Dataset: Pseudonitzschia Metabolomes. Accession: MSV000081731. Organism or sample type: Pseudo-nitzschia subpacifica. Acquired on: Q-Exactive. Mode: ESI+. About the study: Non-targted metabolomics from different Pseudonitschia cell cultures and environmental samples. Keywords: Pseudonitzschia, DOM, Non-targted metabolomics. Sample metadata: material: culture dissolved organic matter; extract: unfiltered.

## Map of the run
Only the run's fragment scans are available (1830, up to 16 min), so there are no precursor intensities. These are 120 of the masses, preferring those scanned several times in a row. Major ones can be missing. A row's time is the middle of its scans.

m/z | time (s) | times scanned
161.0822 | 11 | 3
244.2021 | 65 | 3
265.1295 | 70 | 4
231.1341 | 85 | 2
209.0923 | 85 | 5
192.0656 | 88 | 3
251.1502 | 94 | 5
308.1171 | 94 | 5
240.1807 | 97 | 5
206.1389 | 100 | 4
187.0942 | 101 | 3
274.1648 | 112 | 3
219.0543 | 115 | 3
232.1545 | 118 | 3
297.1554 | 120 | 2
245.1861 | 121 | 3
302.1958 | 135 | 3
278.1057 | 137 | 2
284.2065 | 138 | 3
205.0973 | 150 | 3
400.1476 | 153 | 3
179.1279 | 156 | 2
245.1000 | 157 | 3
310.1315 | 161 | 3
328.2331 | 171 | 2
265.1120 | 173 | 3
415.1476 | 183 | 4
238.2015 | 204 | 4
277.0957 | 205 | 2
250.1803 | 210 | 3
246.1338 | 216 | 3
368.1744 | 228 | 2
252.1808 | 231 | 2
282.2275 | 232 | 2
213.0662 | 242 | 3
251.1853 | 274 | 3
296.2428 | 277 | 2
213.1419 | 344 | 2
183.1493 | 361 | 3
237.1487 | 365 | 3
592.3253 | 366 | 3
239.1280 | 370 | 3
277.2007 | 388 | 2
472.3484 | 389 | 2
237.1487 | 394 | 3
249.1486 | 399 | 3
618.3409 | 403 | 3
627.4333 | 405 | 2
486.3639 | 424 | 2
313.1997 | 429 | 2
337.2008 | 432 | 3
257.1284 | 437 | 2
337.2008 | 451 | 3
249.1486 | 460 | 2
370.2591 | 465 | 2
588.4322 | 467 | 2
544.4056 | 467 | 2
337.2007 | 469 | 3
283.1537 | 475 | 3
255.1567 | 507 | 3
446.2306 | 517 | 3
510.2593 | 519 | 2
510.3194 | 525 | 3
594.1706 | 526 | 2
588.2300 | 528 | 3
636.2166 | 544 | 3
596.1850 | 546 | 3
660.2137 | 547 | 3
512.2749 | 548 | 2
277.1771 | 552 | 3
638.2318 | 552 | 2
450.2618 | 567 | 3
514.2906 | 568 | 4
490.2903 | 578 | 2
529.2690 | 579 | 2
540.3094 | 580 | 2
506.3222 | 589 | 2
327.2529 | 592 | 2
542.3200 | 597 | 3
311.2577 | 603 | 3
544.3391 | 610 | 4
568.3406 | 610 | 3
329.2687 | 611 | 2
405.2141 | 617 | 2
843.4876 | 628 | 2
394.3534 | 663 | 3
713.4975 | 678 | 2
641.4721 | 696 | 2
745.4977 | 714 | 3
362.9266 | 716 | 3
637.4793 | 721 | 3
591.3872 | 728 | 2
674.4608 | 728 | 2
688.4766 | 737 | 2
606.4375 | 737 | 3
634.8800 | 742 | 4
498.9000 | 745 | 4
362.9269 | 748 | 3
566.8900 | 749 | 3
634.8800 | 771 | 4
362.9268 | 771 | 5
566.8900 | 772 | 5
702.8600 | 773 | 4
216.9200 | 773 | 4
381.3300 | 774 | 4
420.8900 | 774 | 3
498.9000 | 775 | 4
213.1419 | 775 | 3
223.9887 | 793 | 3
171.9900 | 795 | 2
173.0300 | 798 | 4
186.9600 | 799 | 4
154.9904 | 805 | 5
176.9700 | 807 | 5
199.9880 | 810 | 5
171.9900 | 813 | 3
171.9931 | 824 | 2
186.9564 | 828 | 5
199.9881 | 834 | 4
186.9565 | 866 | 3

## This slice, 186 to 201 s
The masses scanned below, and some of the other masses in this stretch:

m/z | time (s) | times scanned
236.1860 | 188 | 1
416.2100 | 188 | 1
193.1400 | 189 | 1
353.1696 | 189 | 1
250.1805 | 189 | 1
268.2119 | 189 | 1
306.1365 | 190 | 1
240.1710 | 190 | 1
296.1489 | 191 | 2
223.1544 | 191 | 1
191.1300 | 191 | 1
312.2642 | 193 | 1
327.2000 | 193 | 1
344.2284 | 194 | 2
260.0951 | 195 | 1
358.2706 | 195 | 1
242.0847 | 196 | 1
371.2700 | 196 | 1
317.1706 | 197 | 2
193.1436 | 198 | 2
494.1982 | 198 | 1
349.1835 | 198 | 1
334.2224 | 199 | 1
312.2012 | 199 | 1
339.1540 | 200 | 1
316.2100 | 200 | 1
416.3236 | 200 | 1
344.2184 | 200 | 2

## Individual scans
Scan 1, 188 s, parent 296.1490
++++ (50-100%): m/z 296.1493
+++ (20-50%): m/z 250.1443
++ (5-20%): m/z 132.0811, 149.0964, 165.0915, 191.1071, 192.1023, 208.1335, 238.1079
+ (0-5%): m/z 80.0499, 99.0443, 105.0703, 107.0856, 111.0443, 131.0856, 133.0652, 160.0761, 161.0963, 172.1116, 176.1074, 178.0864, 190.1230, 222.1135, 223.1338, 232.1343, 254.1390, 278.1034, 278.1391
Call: Ion C15H22NO5+, likely [M+H]+ of C15H21NO5; structure open.
Peak formulas, by exact mass:
  m/z 296.1493 C15H22NO5+ (precursor)
  m/z 278.1391 C15H20NO4+ loss of H2O
  m/z 254.1390 C13H20NO4+ loss of C2H2O
  m/z 250.1443 C14H20NO3+ loss of CH2O2
  m/z 238.1079 C12H16NO4+ loss of C3H6O
  m/z 232.1343 C14H18NO2+ loss of CH2O2 + H2O
  m/z 223.1338 C13H19O3+ loss of C2H3NO2
  m/z 222.1135 C12H16NO3+ loss of C3H6O2
  m/z 208.1335 C12H18NO2+ loss of C3H4O3
  m/z 192.1023 C11H14NO2+
  m/z 191.1071 C12H15O2+
  m/z 190.1230 C12H16NO+
  m/z 178.0864 C10H12NO2+
  m/z 176.1074 C11H14NO+
  m/z 172.1116 C12H14N+
  m/z 165.0915 C10H13O2+
  m/z 161.0963 C11H13O+
  m/z 160.0761 C10H10NO+
  m/z 149.0964 C10H13O+
  m/z 133.0652 C9H9O+
  m/z 132.0811 C9H10N+
  m/z 131.0856 C10H11+
  m/z 111.0443 C6H7O2+
  m/z 107.0856 C8H11+
  m/z 105.0703 C8H9+
  m/z 99.0443 C5H7O2+
  m/z 80.0499 C5H6N+

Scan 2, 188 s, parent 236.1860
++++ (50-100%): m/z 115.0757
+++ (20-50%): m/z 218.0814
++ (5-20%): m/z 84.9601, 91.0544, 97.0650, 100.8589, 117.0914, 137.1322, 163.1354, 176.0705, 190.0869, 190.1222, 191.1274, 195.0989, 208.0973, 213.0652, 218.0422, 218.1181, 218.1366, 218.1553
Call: Ion C11H26NO4+, likely [M+NH4]+ of C11H22O4; structure open.
Peak formulas, by exact mass:
  m/z 191.1274 C9H19O4+ loss of C2H7N
  m/z 163.1354 C11H17N+•
  m/z 137.1322 C10H17+
  m/z 117.0914 C6H13O2+
  m/z 115.0757 C6H11O2+
  m/z 97.0650 C6H9O+
  m/z 91.0544 C7H7+

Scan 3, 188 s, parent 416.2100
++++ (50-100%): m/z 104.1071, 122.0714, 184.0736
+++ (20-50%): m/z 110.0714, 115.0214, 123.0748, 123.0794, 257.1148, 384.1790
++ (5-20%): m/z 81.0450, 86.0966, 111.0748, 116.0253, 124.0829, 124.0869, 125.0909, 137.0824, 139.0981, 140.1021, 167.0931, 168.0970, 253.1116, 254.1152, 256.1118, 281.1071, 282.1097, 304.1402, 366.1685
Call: By mass alone: 167.0931 C7H11N4O+, 139.0981 C6H11N4+, 137.0824 C6H9N4+, 124.0869 C6H10N3+, 122.0714 C6H8N3+, 110.0714 C5H8N3+, 104.1071 C5H14NO+, 86.0966 C5H12N+, 81.0450 C4H5N2+. Often a marker: 110.0714 (histidine immonium), 104.1071 (choline); isomers are possible.

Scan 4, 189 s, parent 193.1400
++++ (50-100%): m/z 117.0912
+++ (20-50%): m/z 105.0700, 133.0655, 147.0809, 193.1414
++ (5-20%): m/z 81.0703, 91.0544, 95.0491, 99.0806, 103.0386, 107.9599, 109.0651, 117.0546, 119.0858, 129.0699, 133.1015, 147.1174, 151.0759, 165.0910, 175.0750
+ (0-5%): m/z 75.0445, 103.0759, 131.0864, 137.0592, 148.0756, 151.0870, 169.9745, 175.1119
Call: No confident match or formula.

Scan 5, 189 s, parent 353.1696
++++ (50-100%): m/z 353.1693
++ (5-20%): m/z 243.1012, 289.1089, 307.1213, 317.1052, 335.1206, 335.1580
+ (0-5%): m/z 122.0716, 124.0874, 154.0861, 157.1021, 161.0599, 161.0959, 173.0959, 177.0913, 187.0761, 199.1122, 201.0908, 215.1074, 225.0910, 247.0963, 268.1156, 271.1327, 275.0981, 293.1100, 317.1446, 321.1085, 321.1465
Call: By mass alone: 161.0959 C11H13O+, 154.0861 C8H12NO2+, 124.0874 C6H10N3+, 122.0716 C6H8N3+.

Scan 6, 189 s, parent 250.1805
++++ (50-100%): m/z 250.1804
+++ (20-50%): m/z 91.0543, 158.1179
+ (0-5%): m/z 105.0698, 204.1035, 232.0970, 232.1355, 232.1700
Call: Ion C15H24NO2+, likely [M]+ of C15H24NO2; structure open.
Peak formulas, by exact mass:
  m/z 250.1804 C15H24NO2+ (precursor)
  m/z 158.1179 C8H16NO2+ loss of C7H8
  m/z 91.0543 C7H7+
Candidates, with the chance of each:
  C[N+](C)(CCCCCC(=O)O)Cc1ccccc1 as [M]+ (in silico) (21%)
  8-(benzylamino)octanoic acid, O=C(O)CCCCCCCNCc1ccccc1 as [M+H]+ (3%)
  other (76%)

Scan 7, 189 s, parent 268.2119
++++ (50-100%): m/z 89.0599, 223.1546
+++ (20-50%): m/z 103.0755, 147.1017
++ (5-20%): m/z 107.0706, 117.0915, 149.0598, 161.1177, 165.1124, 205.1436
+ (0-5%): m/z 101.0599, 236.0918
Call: Ion C12H30NO5+, likely [M+NH4]+ of C12H26O5; structure open. Class: Organooxygen compounds.
Peak formulas, by exact mass:
  m/z 223.1546 C10H23O5+ loss of C2H7N
  m/z 205.1436 C10H21O4+
  m/z 165.1124 C7H17O4+
  m/z 147.1017 C7H15O3+
  m/z 117.0915 C6H13O2+
  m/z 107.0706 C4H11O3+
  m/z 103.0755 C5H11O2+
  m/z 101.0599 C5H9O2+
  m/z 89.0599 C4H9O2+

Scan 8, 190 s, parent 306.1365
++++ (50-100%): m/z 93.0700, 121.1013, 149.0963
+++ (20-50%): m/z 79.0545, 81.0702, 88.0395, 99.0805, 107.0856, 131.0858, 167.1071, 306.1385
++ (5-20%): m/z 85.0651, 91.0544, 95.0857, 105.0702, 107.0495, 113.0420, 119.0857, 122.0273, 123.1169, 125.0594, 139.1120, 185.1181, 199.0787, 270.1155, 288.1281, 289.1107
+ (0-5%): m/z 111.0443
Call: Ion C13H24NO5S+, likely [M+H]+ of C13H23NO5S; structure open.
Peak formulas, by exact mass:
  m/z 306.1385 C13H24NO5S+ (precursor)
  m/z 289.1107 C13H21O5S+ loss of NH3
  m/z 270.1155 C13H20NO3S+ loss of 2 H2O
  m/z 199.0787 C10H15O2S+
  m/z 185.1181 C10H17O3+
  m/z 167.1071 C10H15O2+
  m/z 149.0963 C10H13O+
  m/z 139.1120 C9H15O+
  m/z 131.0858 C10H11+
  m/z 125.0594 C7H9O2+
  m/z 123.1169 C9H15+
  m/z 122.0273 C3H8NO2S+
  m/z 121.1013 C9H13+
  m/z 119.0857 C9H11+
  m/z 113.0420 C6H9S+
  m/z 111.0443 C6H7O2+
  m/z 107.0856 C8H11+
  m/z 107.0495 C7H7O+
  m/z 105.0702 C8H9+
  m/z 99.0805 C6H11O+
  m/z 95.0857 C7H11+
  m/z 93.0700 C7H9+
  m/z 91.0544 C7H7+
  m/z 88.0395 C3H6NO2+
  m/z 85.0651 C5H9O+
  m/z 81.0702 C6H9+
  m/z 79.0545 C6H7+

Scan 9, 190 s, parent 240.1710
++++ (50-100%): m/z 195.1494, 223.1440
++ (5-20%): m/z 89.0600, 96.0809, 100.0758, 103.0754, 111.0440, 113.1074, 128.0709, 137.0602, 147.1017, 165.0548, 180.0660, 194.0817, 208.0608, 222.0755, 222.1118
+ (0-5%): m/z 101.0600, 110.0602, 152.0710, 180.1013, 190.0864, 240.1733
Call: Composition C12H22N3O2+; not identified further.
Peak formulas, by exact mass:
  m/z 240.1733 C12H22N3O2+ (precursor)
  m/z 223.1440 C12H19N2O2+ loss of NH3
  m/z 195.1494 C11H19N2O+ loss of CH3NO
  m/z 137.0602 C8H9O2+
  m/z 128.0709 C6H10NO2+
  m/z 113.1074 C6H13N2+
  m/z 111.0440 C6H7O2+
  m/z 103.0754 C5H11O2+
  m/z 100.0758 C5H10NO+
  m/z 96.0809 C6H10N+
Candidates for C12H21N3O2 [M+H]+, with the chance of each:
  N#CCCCCCNC(=O)CCCCC(N)=O (in silico) (15%)
  other (85%)

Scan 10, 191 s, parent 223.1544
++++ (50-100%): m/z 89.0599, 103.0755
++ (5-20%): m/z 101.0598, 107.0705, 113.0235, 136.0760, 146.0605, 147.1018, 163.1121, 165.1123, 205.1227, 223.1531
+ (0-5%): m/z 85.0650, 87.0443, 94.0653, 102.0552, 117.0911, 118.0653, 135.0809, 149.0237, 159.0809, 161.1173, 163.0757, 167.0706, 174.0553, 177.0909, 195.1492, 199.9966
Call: Ion C10H23O5+, likely [M+H]+ of C10H22O5; structure open. Class: Organooxygen compounds.
Peak formulas, by exact mass:
  m/z 223.1531 C10H23O5+ (precursor)
  m/z 165.1123 C7H17O4+ loss of C3H6O
  m/z 161.1173 C8H17O3+ loss of C2H6O2
  m/z 147.1018 C7H15O3+ loss of C3H8O2
  m/z 117.0911 C6H13O2+
  m/z 107.0705 C4H11O3+
  m/z 103.0755 C5H11O2+
  m/z 101.0598 C5H9O2+
  m/z 89.0599 C4H9O2+
  m/z 87.0443 C4H7O2+
Candidates for C10H22O5 [M+H]+, with the chance of each:
  CC(O)COC(C)COCCOCCO (in silico) (16%)
  2-[2-[2-(2-hydroxyethoxy)ethoxy]propoxy]propan-1-ol, CC(CO)OCC(C)OCCOCCO (8%)
  CC(CO)OC(C)COCCOCCO (in silico) (3%)
  other (73%)

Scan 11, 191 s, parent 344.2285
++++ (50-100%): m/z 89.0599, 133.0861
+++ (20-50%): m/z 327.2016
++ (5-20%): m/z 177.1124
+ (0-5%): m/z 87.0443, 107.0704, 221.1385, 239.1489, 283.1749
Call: heptaethylene glycol, OCCOCCOCCOCCOCCOCCOCCO; C14H30O8, [M+NH4]+. No standard was run. Class: Organooxygen compounds.
Peak formulas, by exact mass:
  m/z 327.2016 C14H31O8+ loss of NH3
  m/z 177.1124 C8H17O4+ from *CCOCCOCCOCCO
  m/z 133.0861 C6H13O3+ from *CCOCCOCCO
  m/z 89.0599 C4H9O2+ from *CCOCCO
Candidates for C14H30O8 [M+NH4]+, with the chance of each:
  heptaethylene glycol, OCCOCCOCCOCCOCCOCCOCCO (96%)
  other (4%)

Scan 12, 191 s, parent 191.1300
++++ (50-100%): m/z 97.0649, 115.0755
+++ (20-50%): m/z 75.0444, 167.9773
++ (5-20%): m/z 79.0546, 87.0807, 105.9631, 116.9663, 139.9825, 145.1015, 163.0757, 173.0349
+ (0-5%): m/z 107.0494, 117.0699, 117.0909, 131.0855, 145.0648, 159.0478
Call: By mass alone: 145.1015 C11H13+, 87.0807 C5H11O+, 75.0444 C3H7O2+.

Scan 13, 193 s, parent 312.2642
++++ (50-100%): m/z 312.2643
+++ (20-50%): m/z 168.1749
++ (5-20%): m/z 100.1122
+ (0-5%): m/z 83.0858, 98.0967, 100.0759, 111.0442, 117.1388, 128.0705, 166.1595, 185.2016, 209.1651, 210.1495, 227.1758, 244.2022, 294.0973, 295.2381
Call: Composition C17H34N3O2+; not identified further.
Peak formulas, by exact mass:
  m/z 312.2643 C17H34N3O2+ (precursor)
  m/z 295.2381 C17H31N2O2+ loss of NH3
  m/z 244.2022 C12H26N3O2+ loss of C5H8
  m/z 227.1758 C12H23N2O2+ loss of C5H11N
  m/z 210.1495 C12H20NO2+
  m/z 209.1651 C12H21N2O+
  m/z 185.2016 C11H25N2+
  m/z 168.1749 C11H22N+
  m/z 128.0705 C6H10NO2+
  m/z 111.0442 C6H7O2+
  m/z 100.1122 C6H14N+
  m/z 100.0759 C5H10NO+
  m/z 98.0967 C6H12N+
  m/z 83.0858 C6H11+

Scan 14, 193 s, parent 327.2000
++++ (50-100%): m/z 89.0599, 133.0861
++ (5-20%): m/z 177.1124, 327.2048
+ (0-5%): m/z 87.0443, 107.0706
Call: Tentatively heptaethylene glycol, OCCOCCOCCOCCOCCOCCOCCO or a related isomer (C14H30O8, [M+H]+).
Peak formulas, by exact mass:
  m/z 327.2048 C14H31O8+ (precursor)
  m/z 177.1124 C8H17O4+
  m/z 133.0861 C6H13O3+
  m/z 89.0599 C4H9O2+
Candidates for C14H30O8 [M+H]+, with the chance of each:
  heptaethylene glycol, OCCOCCOCCOCCOCCOCCOCCO (14%)
  other (86%)

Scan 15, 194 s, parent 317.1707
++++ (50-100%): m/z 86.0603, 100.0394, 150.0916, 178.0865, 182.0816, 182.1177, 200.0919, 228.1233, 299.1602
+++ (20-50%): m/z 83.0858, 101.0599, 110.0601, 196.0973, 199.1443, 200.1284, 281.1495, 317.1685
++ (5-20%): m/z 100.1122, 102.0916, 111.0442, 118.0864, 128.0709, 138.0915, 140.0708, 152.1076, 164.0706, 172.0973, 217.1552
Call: Tentatively O=C(O)CCC(=O)NCCCCCCNC(=O)CCC(=O)O or a related isomer (C14H24N2O6, [M+H]+).
Peak formulas, by exact mass:
  m/z 317.1685 C14H25N2O6+ (precursor)
  m/z 299.1602 C14H23N2O5+ loss of H2O
  m/z 281.1495 C14H21N2O4+ loss of 2 H2O
  m/z 228.1233 C11H18NO4+ loss of C3H7NO2
  m/z 217.1552 C10H21N2O3+
  m/z 200.1284 C10H18NO3+
  m/z 200.0919 C9H14NO4+
  m/z 199.1443 C10H19N2O2+
  m/z 196.0973 C10H14NO3+
  m/z 182.1177 C10H16NO2+
  m/z 182.0816 C9H12NO3+
  m/z 172.0973 C8H14NO3+
  m/z 164.0706 C9H10NO2+
  m/z 152.1076 C9H14NO+
  m/z 150.0916 C9H12NO+
  m/z 140.0708 C7H10NO2+
  m/z 138.0915 C8H12NO+
  m/z 128.0709 C6H10NO2+
  m/z 118.0864 C5H12NO2+
  m/z 111.0442 C6H7O2+
  m/z 110.0601 C6H8NO+
  m/z 102.0916 C5H12NO+
  m/z 101.0599 C5H9O2+
  m/z 100.1122 C6H14N+
  m/z 100.0394 C4H6NO2+
  m/z 86.0603 C4H8NO+
  m/z 83.0858 C6H11+
Candidates for C14H24N2O6 [M+H]+, with the chance of each:
  O=C(O)CCC(=O)NCCCCCCNC(=O)CCC(=O)O (27%)
  4-{5-[(3-carboxypropyl)carbamoyl]pentanamido}butanoic acid, O=C(O)CCCNC(=O)CCCCC(=O)NCCCC(=O)O (4%)
  other (69%)

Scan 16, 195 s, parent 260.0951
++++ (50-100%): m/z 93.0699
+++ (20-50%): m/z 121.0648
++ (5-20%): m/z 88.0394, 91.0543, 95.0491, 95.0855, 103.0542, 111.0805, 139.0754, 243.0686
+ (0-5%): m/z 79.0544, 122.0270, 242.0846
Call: Composition C11H18NO4S+; not identified further. Class: Carboxylic acids and derivatives.
Peak formulas, by exact mass:
  m/z 243.0686 C11H15O4S+ loss of NH3
  m/z 242.0846 C11H16NO3S+ loss of H2O
  m/z 139.0754 C8H11O2+
  m/z 121.0648 C8H9O+
  m/z 111.0805 C7H11O+
  m/z 103.0542 C8H7+
  m/z 95.0855 C7H11+
  m/z 95.0491 C6H7O+
  m/z 93.0699 C7H9+
  m/z 91.0543 C7H7+
  m/z 88.0394 C3H6NO2+
  m/z 79.0544 C6H7+

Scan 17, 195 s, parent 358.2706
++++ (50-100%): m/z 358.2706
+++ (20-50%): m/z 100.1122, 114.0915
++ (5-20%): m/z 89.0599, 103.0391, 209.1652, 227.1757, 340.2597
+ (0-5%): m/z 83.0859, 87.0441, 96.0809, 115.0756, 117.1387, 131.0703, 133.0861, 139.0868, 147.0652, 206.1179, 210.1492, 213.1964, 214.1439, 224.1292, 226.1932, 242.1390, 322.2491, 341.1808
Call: Ion C18H36N3O4+, likely [M+H]+ of C18H35N3O4; structure open. Class: Fatty Acyls.
Peak formulas, by exact mass:
  m/z 358.2706 C18H36N3O4+ (precursor)
  m/z 340.2597 C18H34N3O3+ loss of H2O
  m/z 322.2491 C18H32N3O2+ loss of 2 H2O
  m/z 242.1390 C12H20NO4+
  m/z 227.1757 C12H23N2O2+
  m/z 213.1964 C12H25N2O+
  m/z 209.1652 C12H21N2O+
  m/z 117.1387 C6H17N2+
  m/z 114.0915 C6H12NO+
  m/z 103.0391 C4H7O3+
  m/z 100.1122 C6H14N+
  m/z 87.0441 C4H7O2+
Candidates for C18H35N3O4 [M+H]+, with the chance of each:
  6-[6-(6-aminohexanoylamino)hexanoylamino]hexanoic acid, NCCCCCC(=O)NCCCCCC(=O)NCCCCCC(=O)O (6%)
  NCCCCCCNC(=O)CCCCC(=O)NCCCCCC(=O)O (in silico) (5%)
  other (89%)

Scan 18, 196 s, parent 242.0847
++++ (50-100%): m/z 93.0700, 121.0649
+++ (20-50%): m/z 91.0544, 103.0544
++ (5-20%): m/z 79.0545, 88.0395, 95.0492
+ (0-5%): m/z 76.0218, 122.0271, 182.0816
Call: Ion C11H16NO3S+, likely [M+H]+ of C11H15NO3S; structure open. Class: Carboxylic acids and derivatives.
Peak formulas, by exact mass:
  m/z 122.0271 C3H8NO2S+
  m/z 121.0649 C8H9O+
  m/z 103.0544 C8H7+
  m/z 95.0492 C6H7O+
  m/z 93.0700 C7H9+
  m/z 91.0544 C7H7+
  m/z 88.0395 C3H6NO2+
  m/z 79.0545 C6H7+

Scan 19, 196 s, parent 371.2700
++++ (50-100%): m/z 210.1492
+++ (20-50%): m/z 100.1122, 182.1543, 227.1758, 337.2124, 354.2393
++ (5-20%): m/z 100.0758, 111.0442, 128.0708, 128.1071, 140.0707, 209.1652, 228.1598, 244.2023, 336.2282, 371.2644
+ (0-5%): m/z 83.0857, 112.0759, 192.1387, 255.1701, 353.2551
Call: By mass alone: 140.0707 C7H10NO2+, 128.1071 C7H14NO+, 128.0708 C6H10NO2+, 111.0442 C6H7O2+, 100.1122 C6H14N+, 100.0758 C5H10NO+.

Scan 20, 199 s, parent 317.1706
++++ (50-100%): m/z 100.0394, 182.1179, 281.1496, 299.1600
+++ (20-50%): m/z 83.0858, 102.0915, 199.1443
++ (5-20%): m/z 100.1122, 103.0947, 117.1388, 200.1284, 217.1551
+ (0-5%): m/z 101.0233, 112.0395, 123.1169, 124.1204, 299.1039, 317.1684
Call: Likely O=C(O)CCC(=O)NCCCCCCNC(=O)CCC(=O)O (C14H24N2O6, [M+H]+). Class: Carboxylic acids and derivatives.
Peak formulas, by exact mass:
  m/z 317.1684 C14H25N2O6+ (precursor)
  m/z 299.1600 C14H23N2O5+ loss of H2O
  m/z 281.1496 C14H21N2O4+ loss of 2 H2O
  m/z 217.1551 C10H21N2O3+ from *NCCCCCCNC(=O)CCC(=O)O
  m/z 200.1284 C10H18NO3+ from *CCCCCCNC(=O)CCC(=O)O
  m/z 199.1443 C10H19N2O2+
  m/z 182.1179 C10H16NO2+
  m/z 117.1388 C6H17N2+
  m/z 102.0915 C5H12NO+
  m/z 100.1122 C6H14N+
  m/z 100.0394 C4H6NO2+
  m/z 83.0858 C6H11+
Candidates for C14H24N2O6 [M+H]+, with the chance of each:
  O=C(O)CCC(=O)NCCCCCCNC(=O)CCC(=O)O (71%)
  other (29%)

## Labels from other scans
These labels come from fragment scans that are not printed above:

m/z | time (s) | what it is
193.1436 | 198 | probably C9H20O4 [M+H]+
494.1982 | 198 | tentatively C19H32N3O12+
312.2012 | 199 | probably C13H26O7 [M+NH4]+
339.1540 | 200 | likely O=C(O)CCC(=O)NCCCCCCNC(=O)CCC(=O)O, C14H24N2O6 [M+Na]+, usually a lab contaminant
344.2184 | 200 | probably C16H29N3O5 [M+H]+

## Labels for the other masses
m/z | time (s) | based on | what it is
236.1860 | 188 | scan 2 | probably C11H22O4 [M+NH4]+
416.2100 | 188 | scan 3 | unknown
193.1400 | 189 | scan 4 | unknown
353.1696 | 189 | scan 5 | unknown
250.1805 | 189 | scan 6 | probably C15H24NO2 [M]+
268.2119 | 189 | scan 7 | probably C12H26O5 [M+NH4]+
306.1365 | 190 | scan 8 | probably C13H23NO5S [M+H]+
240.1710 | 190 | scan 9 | C12H22N3O2+
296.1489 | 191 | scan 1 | probably C15H21NO5 [M+H]+
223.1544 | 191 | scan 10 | probably C10H22O5 [M+H]+
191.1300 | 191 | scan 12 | unknown
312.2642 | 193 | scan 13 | C17H34N3O2+
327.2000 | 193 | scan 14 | tentatively heptaethylene glycol or an isomer, C14H30O8 [M+H]+, usually a lab contaminant
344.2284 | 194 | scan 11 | heptaethylene glycol, C14H30O8 [M+NH4]+, usually a lab contaminant
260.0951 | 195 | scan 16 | C11H18NO4S+
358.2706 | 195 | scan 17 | probably C18H35N3O4 [M+H]+
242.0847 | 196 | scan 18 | probably C11H15NO3S [M+H]+
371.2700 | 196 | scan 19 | unknown
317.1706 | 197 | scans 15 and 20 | likely O=C(O)CCC(=O)NCCCCCCNC(=O)CCC(=O)O, C14H24N2O6 [M+H]+, usually a lab contaminant
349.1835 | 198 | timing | probably [M+Na]+ of the molecule that gives 344.2284 (heptaethylene glycol), usually a lab contaminant
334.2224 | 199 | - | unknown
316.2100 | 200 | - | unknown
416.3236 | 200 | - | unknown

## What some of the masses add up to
- At 194 s, 2 masses probably come from one molecule, heptaethylene glycol (C14H30O8), usually a lab contaminant: 344.2284 [M+NH4]+ and 349.1835 [M+Na]+.